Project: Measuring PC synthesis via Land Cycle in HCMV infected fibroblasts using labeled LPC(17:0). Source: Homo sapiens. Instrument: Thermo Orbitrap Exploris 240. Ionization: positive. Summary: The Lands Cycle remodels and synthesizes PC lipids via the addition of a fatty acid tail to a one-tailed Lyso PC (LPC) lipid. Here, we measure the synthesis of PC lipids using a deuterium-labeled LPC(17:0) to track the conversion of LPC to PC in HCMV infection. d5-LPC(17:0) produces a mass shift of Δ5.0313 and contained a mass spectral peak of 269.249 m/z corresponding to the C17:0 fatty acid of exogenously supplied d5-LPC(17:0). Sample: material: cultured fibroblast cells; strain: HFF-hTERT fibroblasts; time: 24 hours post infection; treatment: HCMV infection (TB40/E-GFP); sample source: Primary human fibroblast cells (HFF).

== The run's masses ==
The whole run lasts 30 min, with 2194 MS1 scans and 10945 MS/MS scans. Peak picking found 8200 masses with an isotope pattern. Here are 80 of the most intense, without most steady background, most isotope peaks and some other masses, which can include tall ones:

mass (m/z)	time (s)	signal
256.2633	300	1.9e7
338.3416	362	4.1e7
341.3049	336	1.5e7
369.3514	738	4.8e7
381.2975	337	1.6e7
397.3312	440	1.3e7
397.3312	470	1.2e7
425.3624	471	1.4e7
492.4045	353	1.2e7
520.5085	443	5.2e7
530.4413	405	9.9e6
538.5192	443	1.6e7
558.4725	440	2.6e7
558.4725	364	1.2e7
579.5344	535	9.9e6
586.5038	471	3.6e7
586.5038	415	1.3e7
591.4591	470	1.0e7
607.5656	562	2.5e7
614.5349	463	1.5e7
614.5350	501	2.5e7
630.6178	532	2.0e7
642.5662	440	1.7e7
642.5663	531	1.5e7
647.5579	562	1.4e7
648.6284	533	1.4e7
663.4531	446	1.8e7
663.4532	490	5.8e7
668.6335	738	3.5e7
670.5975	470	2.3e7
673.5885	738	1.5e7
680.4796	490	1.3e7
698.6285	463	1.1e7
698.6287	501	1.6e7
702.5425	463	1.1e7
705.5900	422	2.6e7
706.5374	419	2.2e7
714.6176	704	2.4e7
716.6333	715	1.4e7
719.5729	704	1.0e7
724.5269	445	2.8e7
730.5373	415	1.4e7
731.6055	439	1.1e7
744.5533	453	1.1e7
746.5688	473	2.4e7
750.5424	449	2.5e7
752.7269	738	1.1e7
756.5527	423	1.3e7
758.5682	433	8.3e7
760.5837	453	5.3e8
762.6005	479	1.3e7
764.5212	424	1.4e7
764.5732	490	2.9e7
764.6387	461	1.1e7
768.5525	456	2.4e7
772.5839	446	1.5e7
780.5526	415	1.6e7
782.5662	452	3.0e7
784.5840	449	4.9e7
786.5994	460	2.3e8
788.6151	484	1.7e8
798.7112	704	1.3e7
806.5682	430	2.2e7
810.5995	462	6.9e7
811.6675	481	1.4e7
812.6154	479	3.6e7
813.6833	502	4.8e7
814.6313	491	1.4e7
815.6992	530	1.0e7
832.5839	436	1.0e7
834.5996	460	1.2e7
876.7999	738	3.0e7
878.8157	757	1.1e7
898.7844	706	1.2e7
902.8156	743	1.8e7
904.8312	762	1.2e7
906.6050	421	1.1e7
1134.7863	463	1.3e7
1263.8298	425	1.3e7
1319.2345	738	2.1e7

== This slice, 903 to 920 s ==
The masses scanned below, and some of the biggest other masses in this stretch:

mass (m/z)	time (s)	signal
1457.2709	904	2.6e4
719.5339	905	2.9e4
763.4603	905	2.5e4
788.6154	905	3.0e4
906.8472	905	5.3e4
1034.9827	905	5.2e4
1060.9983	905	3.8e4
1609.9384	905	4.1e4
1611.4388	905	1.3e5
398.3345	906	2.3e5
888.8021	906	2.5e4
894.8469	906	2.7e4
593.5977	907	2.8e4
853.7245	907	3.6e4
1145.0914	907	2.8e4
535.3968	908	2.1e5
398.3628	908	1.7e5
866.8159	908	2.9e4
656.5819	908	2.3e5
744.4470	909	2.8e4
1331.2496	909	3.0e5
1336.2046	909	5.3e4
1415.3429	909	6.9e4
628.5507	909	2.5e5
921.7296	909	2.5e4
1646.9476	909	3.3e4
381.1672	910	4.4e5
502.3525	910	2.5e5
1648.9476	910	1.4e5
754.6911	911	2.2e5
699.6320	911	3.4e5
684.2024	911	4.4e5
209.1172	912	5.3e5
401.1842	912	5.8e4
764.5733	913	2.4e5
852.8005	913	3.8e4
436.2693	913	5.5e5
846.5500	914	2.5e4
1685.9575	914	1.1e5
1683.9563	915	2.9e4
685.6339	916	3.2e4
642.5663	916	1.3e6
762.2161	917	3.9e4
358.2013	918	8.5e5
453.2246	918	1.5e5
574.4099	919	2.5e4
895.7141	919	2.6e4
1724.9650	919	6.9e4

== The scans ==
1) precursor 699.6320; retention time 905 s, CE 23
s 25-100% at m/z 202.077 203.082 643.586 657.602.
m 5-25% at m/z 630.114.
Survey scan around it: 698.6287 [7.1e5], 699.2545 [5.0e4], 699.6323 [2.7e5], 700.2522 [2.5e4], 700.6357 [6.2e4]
Ion formula C42H84NO6+; adduct and structure open. What was isolated is the M+1 isotope of that ion.

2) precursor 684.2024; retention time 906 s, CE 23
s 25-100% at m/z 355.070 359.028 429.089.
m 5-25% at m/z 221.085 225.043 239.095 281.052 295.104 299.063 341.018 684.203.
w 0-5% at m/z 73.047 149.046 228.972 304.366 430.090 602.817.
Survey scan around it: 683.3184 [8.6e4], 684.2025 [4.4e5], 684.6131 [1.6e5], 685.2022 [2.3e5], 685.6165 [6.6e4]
Likely siloxane background ion. Confidence 0.95.

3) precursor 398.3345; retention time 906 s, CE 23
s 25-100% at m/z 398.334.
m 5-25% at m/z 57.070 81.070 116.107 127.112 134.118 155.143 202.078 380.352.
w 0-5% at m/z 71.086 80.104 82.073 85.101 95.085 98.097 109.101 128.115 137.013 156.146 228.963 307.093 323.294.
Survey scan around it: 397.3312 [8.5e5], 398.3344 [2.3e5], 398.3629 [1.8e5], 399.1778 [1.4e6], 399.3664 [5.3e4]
Ion formula C24H45O4+; adduct and structure open. What was isolated is the M+1 isotope of that ion.

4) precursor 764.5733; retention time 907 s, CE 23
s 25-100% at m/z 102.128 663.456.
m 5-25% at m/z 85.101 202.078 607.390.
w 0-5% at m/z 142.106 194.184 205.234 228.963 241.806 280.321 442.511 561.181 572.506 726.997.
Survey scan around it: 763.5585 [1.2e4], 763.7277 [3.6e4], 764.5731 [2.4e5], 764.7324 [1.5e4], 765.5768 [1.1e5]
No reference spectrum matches. No confident formula.

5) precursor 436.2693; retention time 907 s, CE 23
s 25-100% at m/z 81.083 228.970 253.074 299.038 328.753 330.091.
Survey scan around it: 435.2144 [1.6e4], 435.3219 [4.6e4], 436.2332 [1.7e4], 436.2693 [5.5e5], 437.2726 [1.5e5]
Tentative composition C24H38NO6+. This scan alone may not settle the call. Much of the strong signal is not assigned to this ion.

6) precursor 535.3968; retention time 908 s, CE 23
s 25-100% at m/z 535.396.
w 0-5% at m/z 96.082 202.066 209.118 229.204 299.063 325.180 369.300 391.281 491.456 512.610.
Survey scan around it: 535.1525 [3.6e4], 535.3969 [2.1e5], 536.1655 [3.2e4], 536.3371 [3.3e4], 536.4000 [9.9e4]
Tentative composition C30H56NaO6+. Another ion of the same compound would help confirm this.

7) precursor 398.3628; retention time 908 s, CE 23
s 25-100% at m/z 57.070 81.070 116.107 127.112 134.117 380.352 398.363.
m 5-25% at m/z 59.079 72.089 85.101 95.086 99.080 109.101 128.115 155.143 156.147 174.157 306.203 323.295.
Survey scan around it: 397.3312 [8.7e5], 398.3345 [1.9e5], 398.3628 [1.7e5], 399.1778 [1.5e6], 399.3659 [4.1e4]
A weak lead: FA 18:1 amide of diisopropanolamine, C24H47NO3, [M+H]+. Confidence 0.56. The spectrum may be mixed.
Assigned peaks:
  57.070 = C4H9+
  81.070 = C6H9+
  85.101 = C6H13+
  95.086 = C7H11+
  99.080 = C6H11O+
  109.101 = C8H13+
  116.107 = C6H14NO+
  127.112 = C8H15O+
  134.117 = C6H16NO2+
  155.143 = C10H19O+
  323.295 = C21H39O2+
  380.352 = C24H46NO2+
  398.363 = precursor

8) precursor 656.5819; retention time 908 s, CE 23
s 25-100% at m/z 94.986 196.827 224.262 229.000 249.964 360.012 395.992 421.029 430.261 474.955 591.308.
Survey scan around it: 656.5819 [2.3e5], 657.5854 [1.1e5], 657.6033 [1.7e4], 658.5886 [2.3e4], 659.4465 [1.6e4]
Tentative composition C39H78NO6+. This scan alone may not settle the call. Much of the strong signal is not assigned to this ion.

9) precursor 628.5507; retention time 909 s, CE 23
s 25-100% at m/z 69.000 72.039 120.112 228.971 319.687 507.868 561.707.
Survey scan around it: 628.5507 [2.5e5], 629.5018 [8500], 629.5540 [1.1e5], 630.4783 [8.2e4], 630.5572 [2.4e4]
Likely inorganic or metal-containing ion. Confidence 0.65.

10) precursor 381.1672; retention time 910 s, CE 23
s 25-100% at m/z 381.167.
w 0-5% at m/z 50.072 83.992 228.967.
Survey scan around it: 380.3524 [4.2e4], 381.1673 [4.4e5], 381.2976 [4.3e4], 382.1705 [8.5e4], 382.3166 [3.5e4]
Tentative composition C21H26NaO5+. Another ion of the same compound would help confirm this.

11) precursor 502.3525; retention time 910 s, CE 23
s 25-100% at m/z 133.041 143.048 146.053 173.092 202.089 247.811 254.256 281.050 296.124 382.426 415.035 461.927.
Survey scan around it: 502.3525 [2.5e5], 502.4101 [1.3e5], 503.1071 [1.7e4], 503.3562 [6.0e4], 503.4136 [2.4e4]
Likely siloxane background ion. This scan alone may not settle the call. Confidence 0.93.

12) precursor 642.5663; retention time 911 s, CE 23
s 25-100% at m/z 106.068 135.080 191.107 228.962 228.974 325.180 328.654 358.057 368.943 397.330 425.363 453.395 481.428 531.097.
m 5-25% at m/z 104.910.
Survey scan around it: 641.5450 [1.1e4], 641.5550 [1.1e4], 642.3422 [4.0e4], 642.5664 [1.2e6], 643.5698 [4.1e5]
Ion formula C38H76NO6+; adduct and structure open. This scan alone may not settle the call.

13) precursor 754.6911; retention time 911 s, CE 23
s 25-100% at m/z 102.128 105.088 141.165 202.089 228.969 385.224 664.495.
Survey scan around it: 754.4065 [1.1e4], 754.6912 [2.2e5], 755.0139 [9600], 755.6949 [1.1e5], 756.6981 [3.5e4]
Tentative composition C46H92NO6+.

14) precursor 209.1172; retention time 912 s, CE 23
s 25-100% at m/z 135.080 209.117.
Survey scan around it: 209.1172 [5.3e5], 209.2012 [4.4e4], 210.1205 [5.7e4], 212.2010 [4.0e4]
Likely formula C12H16O3 ([M+H]+, ion C12H17O3+). Confidence 0.78.
Assigned peaks:
  135.080 = C9H11O+
  209.117 = precursor

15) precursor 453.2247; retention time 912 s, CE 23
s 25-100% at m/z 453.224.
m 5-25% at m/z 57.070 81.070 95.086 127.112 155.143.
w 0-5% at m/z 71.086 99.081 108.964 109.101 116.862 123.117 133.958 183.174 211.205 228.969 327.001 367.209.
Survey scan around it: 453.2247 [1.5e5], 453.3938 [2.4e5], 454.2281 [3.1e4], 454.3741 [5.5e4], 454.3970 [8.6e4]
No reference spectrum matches. Tentative formulas, best first: C20H38O9P+ 0.64; C25H34NaO6+ 0.25. The first would be C20H37O9P as [M+H]+. Assuming C20H38O9P+: peaks explained: 211.205 C14H27O+, 183.174 C12H23O+, 155.143 C10H19O+, 127.112 C8H15O+, 123.117 C9H15+, 109.101 C8H13+, 99.081 C6H11O+, 95.086 C7H11+, 81.070 C6H9+, 71.086 C5H11+, 57.070 C4H9+. The spectrum may be mixed.

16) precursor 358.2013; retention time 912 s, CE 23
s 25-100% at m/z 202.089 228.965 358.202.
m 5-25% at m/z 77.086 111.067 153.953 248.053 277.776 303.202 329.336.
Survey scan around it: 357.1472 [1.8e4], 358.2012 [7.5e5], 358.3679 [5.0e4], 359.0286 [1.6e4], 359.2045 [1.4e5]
Tentative composition C21H28NO4+. This scan alone may not settle the call.

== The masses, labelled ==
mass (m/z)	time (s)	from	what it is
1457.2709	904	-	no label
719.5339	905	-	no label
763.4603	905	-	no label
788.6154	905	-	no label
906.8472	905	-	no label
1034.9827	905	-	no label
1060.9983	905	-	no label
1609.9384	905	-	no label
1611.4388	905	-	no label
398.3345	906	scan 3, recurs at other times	perhaps an isotope peak of C24H45O4+ (perhaps background, or a peak's tail)
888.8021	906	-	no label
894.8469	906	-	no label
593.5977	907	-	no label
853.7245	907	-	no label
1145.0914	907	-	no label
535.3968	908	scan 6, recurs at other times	tentatively C30H56NaO6+ (perhaps background, or a peak's tail)
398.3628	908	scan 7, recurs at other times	tentatively FA 18:1 amide of diisopropanolamine, C24H47NO3 [M+H]+ (the spectrum may be mixed), usually a lab contaminant (perhaps background, or a peak's tail)
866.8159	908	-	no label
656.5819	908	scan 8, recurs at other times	tentatively C39H78NO6+ (the spectrum may be mixed) (perhaps background, or a peak's tail)
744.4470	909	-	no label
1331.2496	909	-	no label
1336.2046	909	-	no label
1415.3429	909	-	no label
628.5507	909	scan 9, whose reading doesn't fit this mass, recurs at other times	no label (perhaps background, or a peak's tail)
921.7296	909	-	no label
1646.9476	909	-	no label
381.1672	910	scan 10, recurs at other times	tentatively C21H26NaO5+ (perhaps background, or a peak's tail)
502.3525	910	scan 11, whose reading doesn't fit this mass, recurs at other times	no label (perhaps background, or a peak's tail)
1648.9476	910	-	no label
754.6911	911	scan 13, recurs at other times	tentatively C46H92NO6+ (perhaps background, or a peak's tail)
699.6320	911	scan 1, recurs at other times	perhaps an isotope peak of C42H84NO6+ (perhaps background, or a peak's tail)
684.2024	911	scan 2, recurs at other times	probably a siloxane background ion (perhaps background, or a peak's tail)
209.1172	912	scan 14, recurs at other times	probably C12H16O3 [M+H]+ (perhaps background, or a peak's tail)
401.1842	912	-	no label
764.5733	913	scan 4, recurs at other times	no label (perhaps background, or a peak's tail)
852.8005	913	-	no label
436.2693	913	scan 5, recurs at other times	tentatively C24H38NO6+ (the spectrum may be mixed) (perhaps background, or a peak's tail)
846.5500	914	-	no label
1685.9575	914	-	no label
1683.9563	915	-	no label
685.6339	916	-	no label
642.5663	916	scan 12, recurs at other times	probably C38H76NO6+ (perhaps background, or a peak's tail)
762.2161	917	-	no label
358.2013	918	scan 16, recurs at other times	tentatively C21H28NO4+ (perhaps background, or a peak's tail)
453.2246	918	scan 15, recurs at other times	no label (perhaps background, or a peak's tail)
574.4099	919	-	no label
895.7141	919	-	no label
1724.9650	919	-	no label